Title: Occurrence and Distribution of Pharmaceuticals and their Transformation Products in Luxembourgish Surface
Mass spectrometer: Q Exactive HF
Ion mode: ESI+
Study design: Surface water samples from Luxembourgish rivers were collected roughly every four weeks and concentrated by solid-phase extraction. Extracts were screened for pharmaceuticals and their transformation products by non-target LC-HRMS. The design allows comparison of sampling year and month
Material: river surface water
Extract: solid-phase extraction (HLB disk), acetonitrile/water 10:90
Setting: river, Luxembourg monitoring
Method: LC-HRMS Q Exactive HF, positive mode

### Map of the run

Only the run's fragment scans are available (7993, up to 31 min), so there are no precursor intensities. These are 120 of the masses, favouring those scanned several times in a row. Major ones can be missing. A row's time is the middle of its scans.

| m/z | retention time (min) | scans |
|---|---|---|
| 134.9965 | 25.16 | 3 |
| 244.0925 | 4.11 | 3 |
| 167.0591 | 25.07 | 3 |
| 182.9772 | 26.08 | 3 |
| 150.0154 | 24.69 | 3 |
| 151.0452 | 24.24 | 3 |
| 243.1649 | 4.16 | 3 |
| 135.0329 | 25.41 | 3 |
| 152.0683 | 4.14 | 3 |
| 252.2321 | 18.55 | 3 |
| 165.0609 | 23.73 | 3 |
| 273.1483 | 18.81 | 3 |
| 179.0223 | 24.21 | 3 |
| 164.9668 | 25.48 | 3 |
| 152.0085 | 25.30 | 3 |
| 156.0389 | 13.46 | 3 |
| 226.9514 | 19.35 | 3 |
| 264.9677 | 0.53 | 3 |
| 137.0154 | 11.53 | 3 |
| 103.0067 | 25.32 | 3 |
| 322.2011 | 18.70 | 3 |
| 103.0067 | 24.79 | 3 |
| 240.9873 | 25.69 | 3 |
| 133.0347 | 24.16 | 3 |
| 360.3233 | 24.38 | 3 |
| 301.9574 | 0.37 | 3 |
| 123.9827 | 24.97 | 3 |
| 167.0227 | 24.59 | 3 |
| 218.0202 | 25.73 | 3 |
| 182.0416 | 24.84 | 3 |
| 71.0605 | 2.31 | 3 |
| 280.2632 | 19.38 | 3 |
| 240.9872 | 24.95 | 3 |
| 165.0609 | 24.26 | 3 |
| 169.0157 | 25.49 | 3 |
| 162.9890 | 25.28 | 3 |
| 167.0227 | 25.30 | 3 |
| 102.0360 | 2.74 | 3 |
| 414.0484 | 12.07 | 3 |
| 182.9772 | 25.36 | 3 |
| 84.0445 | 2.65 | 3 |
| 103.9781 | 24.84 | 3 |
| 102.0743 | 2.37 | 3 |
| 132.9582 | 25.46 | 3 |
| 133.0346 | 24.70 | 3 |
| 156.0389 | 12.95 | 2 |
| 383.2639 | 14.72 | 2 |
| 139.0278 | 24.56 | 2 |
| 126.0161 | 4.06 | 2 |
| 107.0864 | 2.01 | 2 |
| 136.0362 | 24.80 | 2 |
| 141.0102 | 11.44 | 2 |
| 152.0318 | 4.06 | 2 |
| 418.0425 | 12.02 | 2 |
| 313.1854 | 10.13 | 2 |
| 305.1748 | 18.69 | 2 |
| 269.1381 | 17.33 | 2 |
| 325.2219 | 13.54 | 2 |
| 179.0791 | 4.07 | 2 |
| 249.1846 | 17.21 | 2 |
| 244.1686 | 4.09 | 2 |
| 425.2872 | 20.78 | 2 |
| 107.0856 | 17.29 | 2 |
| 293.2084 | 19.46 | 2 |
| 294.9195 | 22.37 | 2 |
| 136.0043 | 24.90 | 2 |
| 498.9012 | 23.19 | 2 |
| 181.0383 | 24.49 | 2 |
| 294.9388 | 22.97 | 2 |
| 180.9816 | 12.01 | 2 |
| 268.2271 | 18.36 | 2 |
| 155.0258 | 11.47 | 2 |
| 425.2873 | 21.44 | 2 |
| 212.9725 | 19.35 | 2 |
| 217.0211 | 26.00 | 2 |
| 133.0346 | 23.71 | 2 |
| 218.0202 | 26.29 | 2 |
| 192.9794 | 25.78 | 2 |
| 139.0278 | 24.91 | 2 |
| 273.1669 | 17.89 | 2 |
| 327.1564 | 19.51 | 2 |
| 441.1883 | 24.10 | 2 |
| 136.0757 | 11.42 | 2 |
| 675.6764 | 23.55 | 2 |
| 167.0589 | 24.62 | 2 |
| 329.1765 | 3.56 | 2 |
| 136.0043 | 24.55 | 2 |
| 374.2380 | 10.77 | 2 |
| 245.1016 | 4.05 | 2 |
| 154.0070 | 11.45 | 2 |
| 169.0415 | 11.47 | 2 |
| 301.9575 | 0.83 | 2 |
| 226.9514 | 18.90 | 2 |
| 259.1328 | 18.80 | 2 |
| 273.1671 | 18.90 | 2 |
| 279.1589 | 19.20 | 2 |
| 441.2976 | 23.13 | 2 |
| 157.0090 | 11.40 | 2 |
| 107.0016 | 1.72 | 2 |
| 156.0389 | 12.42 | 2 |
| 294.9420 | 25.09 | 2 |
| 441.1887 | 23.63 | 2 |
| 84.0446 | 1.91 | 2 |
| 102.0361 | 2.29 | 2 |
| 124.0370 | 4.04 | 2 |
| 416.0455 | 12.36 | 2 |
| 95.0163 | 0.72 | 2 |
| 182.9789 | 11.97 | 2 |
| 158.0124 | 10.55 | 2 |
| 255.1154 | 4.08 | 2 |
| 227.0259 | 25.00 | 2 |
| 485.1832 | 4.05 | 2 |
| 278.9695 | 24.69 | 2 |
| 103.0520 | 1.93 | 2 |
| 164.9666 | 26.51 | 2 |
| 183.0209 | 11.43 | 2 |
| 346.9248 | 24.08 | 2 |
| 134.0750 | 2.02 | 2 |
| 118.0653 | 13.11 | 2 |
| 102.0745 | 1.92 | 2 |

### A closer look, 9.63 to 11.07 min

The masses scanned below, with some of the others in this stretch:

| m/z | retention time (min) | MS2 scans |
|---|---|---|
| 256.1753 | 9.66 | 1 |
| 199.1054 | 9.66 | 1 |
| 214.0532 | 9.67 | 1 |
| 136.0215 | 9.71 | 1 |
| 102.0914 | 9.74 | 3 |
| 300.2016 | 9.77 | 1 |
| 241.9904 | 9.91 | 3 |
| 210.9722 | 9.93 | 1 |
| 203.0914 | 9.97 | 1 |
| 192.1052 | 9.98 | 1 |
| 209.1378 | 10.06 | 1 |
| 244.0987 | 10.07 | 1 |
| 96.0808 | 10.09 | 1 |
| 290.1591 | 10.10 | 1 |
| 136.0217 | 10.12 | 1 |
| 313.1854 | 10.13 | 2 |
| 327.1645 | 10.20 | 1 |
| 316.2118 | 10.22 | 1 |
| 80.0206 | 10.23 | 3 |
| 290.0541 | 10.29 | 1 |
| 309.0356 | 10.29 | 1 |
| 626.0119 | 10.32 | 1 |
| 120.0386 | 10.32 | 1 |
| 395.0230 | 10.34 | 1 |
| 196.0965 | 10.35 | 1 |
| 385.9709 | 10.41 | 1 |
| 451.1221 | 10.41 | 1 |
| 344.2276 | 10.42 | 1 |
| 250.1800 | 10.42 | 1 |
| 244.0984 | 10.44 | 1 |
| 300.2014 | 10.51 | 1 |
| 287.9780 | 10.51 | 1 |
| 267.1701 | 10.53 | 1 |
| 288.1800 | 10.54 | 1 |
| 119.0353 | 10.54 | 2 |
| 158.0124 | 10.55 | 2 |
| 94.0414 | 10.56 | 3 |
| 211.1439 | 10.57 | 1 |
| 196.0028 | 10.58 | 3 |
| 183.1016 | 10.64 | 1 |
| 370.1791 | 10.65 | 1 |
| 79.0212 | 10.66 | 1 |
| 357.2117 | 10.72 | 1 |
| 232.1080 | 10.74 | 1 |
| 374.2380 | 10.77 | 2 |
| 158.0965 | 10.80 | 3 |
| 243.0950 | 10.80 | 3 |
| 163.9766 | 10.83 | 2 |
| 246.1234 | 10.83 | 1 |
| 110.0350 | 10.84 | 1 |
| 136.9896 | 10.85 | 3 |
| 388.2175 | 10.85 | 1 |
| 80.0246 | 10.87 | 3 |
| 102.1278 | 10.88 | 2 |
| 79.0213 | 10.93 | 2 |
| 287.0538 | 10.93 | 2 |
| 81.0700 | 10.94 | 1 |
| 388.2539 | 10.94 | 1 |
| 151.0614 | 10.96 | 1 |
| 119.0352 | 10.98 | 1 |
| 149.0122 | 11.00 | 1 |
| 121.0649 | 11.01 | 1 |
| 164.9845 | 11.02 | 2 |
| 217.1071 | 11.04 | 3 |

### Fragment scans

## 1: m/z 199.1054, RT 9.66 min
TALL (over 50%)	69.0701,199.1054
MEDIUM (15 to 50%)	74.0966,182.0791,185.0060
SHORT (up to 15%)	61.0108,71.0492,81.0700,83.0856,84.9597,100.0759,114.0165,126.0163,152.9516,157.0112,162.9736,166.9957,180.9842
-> Mass differences fit NH3 to 182.0791. Fragments with one fitting formula: 100.0759 C5H10NO+, 74.0966 C4H12N+, 71.0492 C4H7O+, 69.0701 C5H9+. Formula candidates: C7H16N2NaO3+, score 0.47.

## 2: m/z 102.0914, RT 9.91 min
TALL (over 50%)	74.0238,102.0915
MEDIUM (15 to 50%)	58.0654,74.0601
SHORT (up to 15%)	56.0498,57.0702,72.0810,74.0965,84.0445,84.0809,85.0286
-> The ion is C5H12NO+. Confidence 1.00.
Peaks: 102.0915 = C5H12NO+ precursor; 74.0965 = C4H12N+ loss of CO; 74.0601 = C3H8NO+ loss of C2H4; 58.0654 = C3H8N+ loss of C2H4O; 57.0702 = C4H9+ loss of CH3NO; 56.0498 = C3H6N+ loss of C2H6O

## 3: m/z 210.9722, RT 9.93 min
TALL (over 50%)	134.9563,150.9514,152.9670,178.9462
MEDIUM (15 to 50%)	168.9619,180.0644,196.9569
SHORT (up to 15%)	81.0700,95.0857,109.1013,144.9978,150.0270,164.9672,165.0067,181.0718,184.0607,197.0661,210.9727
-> Likely inorganic or metal-containing ion. Confidence 0.80.

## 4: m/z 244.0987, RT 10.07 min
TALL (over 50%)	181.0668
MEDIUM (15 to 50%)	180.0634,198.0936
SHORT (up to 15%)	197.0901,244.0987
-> Tentatively N(6)-trifluoroacetyl-lysine, NC(CCCCNC(=O)C(F)(F)F)C(=O)O (C8H13F3N2O3, [M+H]+). Confidence 0.58. Class: Carboxylic acids and derivatives. The selected precursor is its M+1 isotope peak.

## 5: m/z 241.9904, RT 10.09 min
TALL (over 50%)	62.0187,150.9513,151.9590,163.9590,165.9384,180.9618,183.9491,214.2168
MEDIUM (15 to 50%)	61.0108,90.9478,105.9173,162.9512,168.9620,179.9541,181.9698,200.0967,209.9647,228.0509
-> Likely inorganic or metal-containing ion. Confidence 0.80.

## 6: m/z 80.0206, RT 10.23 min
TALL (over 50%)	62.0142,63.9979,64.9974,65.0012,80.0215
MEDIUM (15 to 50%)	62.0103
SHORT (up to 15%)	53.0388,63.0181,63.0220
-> Mass differences fit H2O to 62.0103.

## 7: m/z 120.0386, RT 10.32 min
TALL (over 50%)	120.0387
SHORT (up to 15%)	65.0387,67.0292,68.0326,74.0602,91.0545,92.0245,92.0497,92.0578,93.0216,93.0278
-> Mass differences fit HCN to 93.0278.

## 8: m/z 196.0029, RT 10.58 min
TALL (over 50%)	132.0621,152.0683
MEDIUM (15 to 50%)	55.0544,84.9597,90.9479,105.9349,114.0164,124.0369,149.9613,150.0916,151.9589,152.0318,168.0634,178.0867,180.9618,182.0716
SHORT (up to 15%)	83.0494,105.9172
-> Likely inorganic or metal-containing ion. Confidence 0.80.

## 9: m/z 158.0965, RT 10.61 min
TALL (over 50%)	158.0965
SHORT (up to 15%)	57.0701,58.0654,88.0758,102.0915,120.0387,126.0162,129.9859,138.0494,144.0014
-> The ion is C11H12N+. This scan alone may not settle the call.

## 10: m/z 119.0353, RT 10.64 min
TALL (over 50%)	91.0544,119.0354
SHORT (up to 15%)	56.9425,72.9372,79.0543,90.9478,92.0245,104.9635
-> Tentative composition C5H3N4+. Another ion of the same compound would help confirm this.

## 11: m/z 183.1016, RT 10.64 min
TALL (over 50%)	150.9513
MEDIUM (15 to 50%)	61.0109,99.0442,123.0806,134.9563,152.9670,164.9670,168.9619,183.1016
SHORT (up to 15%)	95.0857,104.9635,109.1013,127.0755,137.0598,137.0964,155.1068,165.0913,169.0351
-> Tentative composition C10H15O3+. Much of the strong signal is not assigned to this ion.

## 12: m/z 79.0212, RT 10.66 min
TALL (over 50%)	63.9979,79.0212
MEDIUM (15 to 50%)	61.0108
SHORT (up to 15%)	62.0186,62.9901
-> Best structure, with high confidence: Dimethyl sulfoxide, C[S+](C)[O-] (C2H6OS, [M+H]+). Confidence 0.90.
Peaks: 79.0212 = C2H7OS+ precursor; 61.0108 = C2H5S+ loss of H2O
Candidates for C2H6OS [M+H]+, with the chance of each: Dimethyl sulfoxide, C[S+](C)[O-] 0.90; other 0.10

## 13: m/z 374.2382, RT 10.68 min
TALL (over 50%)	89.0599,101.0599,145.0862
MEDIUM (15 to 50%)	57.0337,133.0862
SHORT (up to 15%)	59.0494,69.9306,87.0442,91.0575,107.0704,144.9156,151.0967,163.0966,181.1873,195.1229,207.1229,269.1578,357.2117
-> [M+NH4]+ of C15H32O9; a weak lead is 1,3-bis[2-[2-(2-hydroxyethoxy)ethoxy]ethoxy]propan-2-ol, OCCOCCOCCOCC(O)COCCOCCOCCO or something close to it. Confidence 0.51. Class: Glycerolipids.
Peaks: 357.2117 = C15H33O9+ loss of NH3; 163.0966 = C7H15O4+; 151.0967 = C6H15O4+; 145.0862 = C7H13O3+; 133.0862 = C6H13O3+; 107.0704 = C4H11O3+; 101.0599 = C5H9O2+; 89.0599 = C4H9O2+; 87.0442 = C4H7O2+; 57.0337 = C3H5O+
Candidates for C15H32O9 [M+NH4]+, with the chance of each: 1,3-bis[2-[2-(2-hydroxyethoxy)ethoxy]ethoxy]propan-2-ol, OCCOCCOCCOCC(O)COCCOCCOCCO 0.32; OCCOCCOCC(COCCOCCO)OCCOCCO 0.07; OCCOCCOCCOCCOCCOCCOCC(O)CO 0.04; other 0.57

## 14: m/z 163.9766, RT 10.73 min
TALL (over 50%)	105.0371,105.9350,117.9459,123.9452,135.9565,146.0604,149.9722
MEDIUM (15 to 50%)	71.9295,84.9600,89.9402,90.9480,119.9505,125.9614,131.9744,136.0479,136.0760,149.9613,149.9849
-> Likely inorganic or metal-containing ion. Confidence 0.80.

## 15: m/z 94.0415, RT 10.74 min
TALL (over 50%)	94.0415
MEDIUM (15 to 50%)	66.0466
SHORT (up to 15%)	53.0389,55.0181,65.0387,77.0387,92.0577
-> Mass differences fit CO to 66.0466. Fragments with one fitting formula: 65.0387 C5H5+, 53.0389 C4H5+.

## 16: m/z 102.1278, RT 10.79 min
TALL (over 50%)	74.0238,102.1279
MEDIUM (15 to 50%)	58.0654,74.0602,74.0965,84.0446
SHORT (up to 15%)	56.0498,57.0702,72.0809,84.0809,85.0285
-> C6H16N+; most likely C6H15N as [M+H]+. No structure assigned.

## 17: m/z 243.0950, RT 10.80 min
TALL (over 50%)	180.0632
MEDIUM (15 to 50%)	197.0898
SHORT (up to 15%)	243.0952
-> Tentatively N(6)-trifluoroacetyl-lysine, NC(CCCCNC(=O)C(F)(F)F)C(=O)O (C8H13F3N2O3, [M+H]+). Confidence 0.64.
Peaks: 243.0952 = C8H14F3N2O3+ precursor; 197.0898 = C7H12F3N2O+ loss of CH2O2; 180.0632 = C7H9F3NO+ loss of CH5NO2
Candidates for C8H13F3N2O3 [M+H]+, with the chance of each: N(6)-trifluoroacetyl-lysine, NC(CCCCNC(=O)C(F)(F)F)C(=O)O 0.64; other 0.36

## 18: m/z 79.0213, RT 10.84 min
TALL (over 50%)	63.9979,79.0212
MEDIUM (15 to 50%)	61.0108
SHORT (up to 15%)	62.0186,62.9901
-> Best structure, with high confidence: Dimethyl sulfoxide, C[S+](C)[O-] (C2H6OS, [M+H]+). Confidence 0.90.
Peaks: 79.0212 = C2H7OS+ precursor; 61.0108 = C2H5S+ loss of H2O
Candidates for C2H6OS [M+H]+, with the chance of each: Dimethyl sulfoxide, C[S+](C)[O-] 0.90; other 0.10

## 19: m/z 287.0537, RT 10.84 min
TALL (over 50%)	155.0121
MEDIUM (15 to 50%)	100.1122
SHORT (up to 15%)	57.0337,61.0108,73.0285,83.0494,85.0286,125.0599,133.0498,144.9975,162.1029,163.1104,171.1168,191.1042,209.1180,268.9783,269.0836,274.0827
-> [M+H]+ of C10H11ClN4O4, probably 6-Chloropurine riboside, OCC1OC(n2cnc3c(Cl)ncnc32)C(O)C1O. Confidence 0.79.
Peaks: 162.1029 = C9H12N3+; 155.0121 = C5H4ClN4+ (piece *n1cnc2c(Cl)ncnc21); 133.0498 = C5H9O4+ (piece *C1OC(CO)C(O)C1O); 57.0337 = C3H5O+
Candidates for C10H11ClN4O4 [M+H]+, with the chance of each: 6-Chloropurine riboside, OCC1OC(n2cnc3c(Cl)ncnc32)C(O)C1O 0.79; other 0.21

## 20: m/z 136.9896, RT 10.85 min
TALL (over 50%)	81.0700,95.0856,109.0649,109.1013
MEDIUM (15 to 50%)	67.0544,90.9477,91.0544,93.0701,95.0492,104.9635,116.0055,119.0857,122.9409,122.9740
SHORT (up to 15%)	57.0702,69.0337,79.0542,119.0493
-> Mass differences fit CH4O to 104.9635, C2H6O to 90.9477.

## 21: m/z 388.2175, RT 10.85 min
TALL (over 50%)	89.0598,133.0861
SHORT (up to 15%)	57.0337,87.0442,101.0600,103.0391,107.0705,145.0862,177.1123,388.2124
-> Tentative composition C15H34NO10+. Another ion of the same compound would help confirm this. Confidence 0.72.
Peaks: 177.1123 = C8H17O4+; 133.0861 = C6H13O3+; 103.0391 = C4H7O3+; 101.0600 = C5H9O2+; 89.0598 = C4H9O2+; 87.0442 = C4H7O2+

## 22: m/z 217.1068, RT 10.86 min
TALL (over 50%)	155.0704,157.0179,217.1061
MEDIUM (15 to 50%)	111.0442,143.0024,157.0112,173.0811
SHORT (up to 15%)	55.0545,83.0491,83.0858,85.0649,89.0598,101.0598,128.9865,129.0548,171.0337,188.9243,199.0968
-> C10H17O5+; most likely C10H16O5 as [M+H]+. No structure assigned. This scan alone may not settle the call. Confidence 0.75.
Peaks: 217.1061 = C10H17O5+ precursor; 199.0968 = C10H15O4+ loss of H2O; 173.0811 = C8H13O4+ loss of C2H4O; 155.0704 = C8H11O3+ loss of C2H6O2; 129.0548 = C6H9O3+ loss of C4H8O2; 111.0442 = C6H7O2+; 89.0598 = C4H9O2+; 85.0649 = C5H9O+; 83.0858 = C6H11+; 83.0491 = C5H7O+; 55.0545 = C4H7+
Candidates, with the chance of each: Lactone G (AA-DEG), O=C1CCCCC(=O)OCCOCCO1 as [M+H]+ 0.17; bis(2-hydroxyethyl) hexanedioate, O=C(CCCCC(=O)OCCO)OCCO as [M+H-H2O]+ 0.05; other 0.78

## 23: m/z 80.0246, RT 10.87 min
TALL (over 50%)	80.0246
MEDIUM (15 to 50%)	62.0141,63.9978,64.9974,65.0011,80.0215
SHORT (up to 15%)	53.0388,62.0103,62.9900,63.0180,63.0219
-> The ion is C2H7OS+. The selected precursor is its M+1 isotope peak.

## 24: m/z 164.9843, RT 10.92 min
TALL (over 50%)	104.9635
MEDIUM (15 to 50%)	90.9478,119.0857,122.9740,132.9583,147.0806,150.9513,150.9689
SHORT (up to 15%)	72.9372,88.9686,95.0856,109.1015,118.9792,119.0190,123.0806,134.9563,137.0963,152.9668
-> Probably not a sample metabolite as such: iron adduct ion, FeC3H9O4+. Confidence 0.97.

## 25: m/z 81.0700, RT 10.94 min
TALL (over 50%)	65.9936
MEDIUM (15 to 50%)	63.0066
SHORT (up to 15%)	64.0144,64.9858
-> Tentative composition C6H9+. Possibly formed in the source.

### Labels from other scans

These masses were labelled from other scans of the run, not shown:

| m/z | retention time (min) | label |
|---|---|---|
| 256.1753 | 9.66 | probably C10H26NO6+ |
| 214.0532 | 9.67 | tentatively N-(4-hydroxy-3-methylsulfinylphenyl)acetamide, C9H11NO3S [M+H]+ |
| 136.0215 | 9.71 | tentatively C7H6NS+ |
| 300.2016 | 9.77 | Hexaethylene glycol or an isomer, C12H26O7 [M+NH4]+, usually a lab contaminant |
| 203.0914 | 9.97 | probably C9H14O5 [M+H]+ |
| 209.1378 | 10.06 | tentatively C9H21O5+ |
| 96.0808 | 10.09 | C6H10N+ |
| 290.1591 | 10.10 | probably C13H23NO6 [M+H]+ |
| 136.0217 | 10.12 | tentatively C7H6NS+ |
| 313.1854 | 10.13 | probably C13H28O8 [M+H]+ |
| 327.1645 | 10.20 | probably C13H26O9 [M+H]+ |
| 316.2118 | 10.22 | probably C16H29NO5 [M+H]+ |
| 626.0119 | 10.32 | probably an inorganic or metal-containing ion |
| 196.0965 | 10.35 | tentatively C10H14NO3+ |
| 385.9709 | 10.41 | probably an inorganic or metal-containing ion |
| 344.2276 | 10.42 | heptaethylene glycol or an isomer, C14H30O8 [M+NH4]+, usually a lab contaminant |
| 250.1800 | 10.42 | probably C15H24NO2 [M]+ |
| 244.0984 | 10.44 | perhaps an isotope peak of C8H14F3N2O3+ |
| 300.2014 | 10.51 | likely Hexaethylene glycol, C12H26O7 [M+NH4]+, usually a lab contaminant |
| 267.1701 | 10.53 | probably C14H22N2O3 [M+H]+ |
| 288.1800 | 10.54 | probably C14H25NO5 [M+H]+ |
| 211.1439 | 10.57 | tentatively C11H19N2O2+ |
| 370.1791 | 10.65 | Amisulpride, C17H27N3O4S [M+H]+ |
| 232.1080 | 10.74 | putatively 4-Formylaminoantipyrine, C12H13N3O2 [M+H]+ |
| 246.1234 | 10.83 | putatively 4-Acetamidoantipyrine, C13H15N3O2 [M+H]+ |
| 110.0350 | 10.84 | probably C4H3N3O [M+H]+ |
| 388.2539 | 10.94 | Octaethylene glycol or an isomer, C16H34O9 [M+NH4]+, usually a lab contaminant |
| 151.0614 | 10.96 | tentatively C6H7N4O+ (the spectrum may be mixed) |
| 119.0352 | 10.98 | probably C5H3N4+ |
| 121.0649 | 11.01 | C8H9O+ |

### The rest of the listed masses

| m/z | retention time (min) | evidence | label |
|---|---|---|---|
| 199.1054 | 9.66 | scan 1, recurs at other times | unknown (perhaps background, or a peak's tail) |
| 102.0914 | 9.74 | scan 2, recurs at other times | C5H12NO+ (perhaps background, or a peak's tail) |
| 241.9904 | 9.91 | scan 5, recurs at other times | probably an inorganic or metal-containing ion (perhaps background, or a peak's tail) |
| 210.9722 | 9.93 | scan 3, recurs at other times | probably an inorganic or metal-containing ion (perhaps background, or a peak's tail) |
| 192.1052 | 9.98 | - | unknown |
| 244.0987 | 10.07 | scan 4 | perhaps an isotope peak of C8H14F3N2O3+ |
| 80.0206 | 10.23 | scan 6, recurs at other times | unknown (perhaps background, or a peak's tail) |
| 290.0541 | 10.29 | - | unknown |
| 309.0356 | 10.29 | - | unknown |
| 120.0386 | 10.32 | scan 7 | unknown |
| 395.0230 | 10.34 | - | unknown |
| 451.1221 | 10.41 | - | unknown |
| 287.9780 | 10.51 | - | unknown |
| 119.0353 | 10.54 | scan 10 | tentatively C5H3N4+ |
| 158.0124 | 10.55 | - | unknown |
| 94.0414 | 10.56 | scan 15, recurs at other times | unknown (perhaps background, or a peak's tail) |
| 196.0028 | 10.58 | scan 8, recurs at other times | probably an inorganic or metal-containing ion (perhaps background, or a peak's tail) |
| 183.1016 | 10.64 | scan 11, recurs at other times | tentatively C10H15O3+ (the spectrum may be mixed) (perhaps background, or a peak's tail) |
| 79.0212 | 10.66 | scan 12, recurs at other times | Dimethyl sulfoxide, C2H6OS [M+H]+, usually a lab contaminant (perhaps background, or a peak's tail) |
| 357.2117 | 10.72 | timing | probably [M+H]+ of the molecule that gives 374.2380 (C15H32O9), usually a lab contaminant |
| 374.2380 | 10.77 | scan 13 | tentatively 1,3-bis[2-[2-(2-hydroxyethoxy)ethoxy]ethoxy]propan-2-ol or an isomer, C15H32O9 [M+NH4]+, usually a lab contaminant |
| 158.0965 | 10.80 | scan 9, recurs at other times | probably C11H12N+ (perhaps background, or a peak's tail) |
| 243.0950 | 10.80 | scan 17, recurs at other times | tentatively N(6)-trifluoroacetyl-lysine, C8H13F3N2O3 [M+H]+ (perhaps background, or a peak's tail) |
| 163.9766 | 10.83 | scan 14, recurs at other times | probably an inorganic or metal-containing ion (perhaps background, or a peak's tail) |
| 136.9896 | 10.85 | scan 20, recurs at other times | unknown (perhaps background, or a peak's tail) |
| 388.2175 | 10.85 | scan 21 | tentatively C15H34NO10+ |
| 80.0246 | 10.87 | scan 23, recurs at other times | perhaps an isotope peak of C2H7OS+ (perhaps background, or a peak's tail) |
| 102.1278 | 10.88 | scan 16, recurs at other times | probably C6H15N [M+H]+ (perhaps background, or a peak's tail) |
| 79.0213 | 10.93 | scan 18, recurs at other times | Dimethyl sulfoxide, C2H6OS [M+H]+, usually a lab contaminant (perhaps background, or a peak's tail) |
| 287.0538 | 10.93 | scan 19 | likely 6-Chloropurine riboside, C10H11ClN4O4 [M+H]+ |
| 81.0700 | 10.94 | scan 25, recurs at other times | tentatively C6H9+ (perhaps background, or a peak's tail) |
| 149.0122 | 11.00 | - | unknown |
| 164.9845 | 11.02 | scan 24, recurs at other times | probably an iron adduct ion (perhaps background, or a peak's tail) |
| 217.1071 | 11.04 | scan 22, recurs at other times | probably C10H16O5 [M+H]+ (perhaps background, or a peak's tail) |

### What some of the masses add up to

- At 10.77 min, 2 masses probably come from one molecule, tentatively 1,3-bis[2-[2-(2-hydroxyethoxy)ethoxy]ethoxy]propan-2-ol or an isomer (C15H32O9), usually a lab contaminant: 374.2380 [M+NH4]+ and 357.2117 [M+H]+.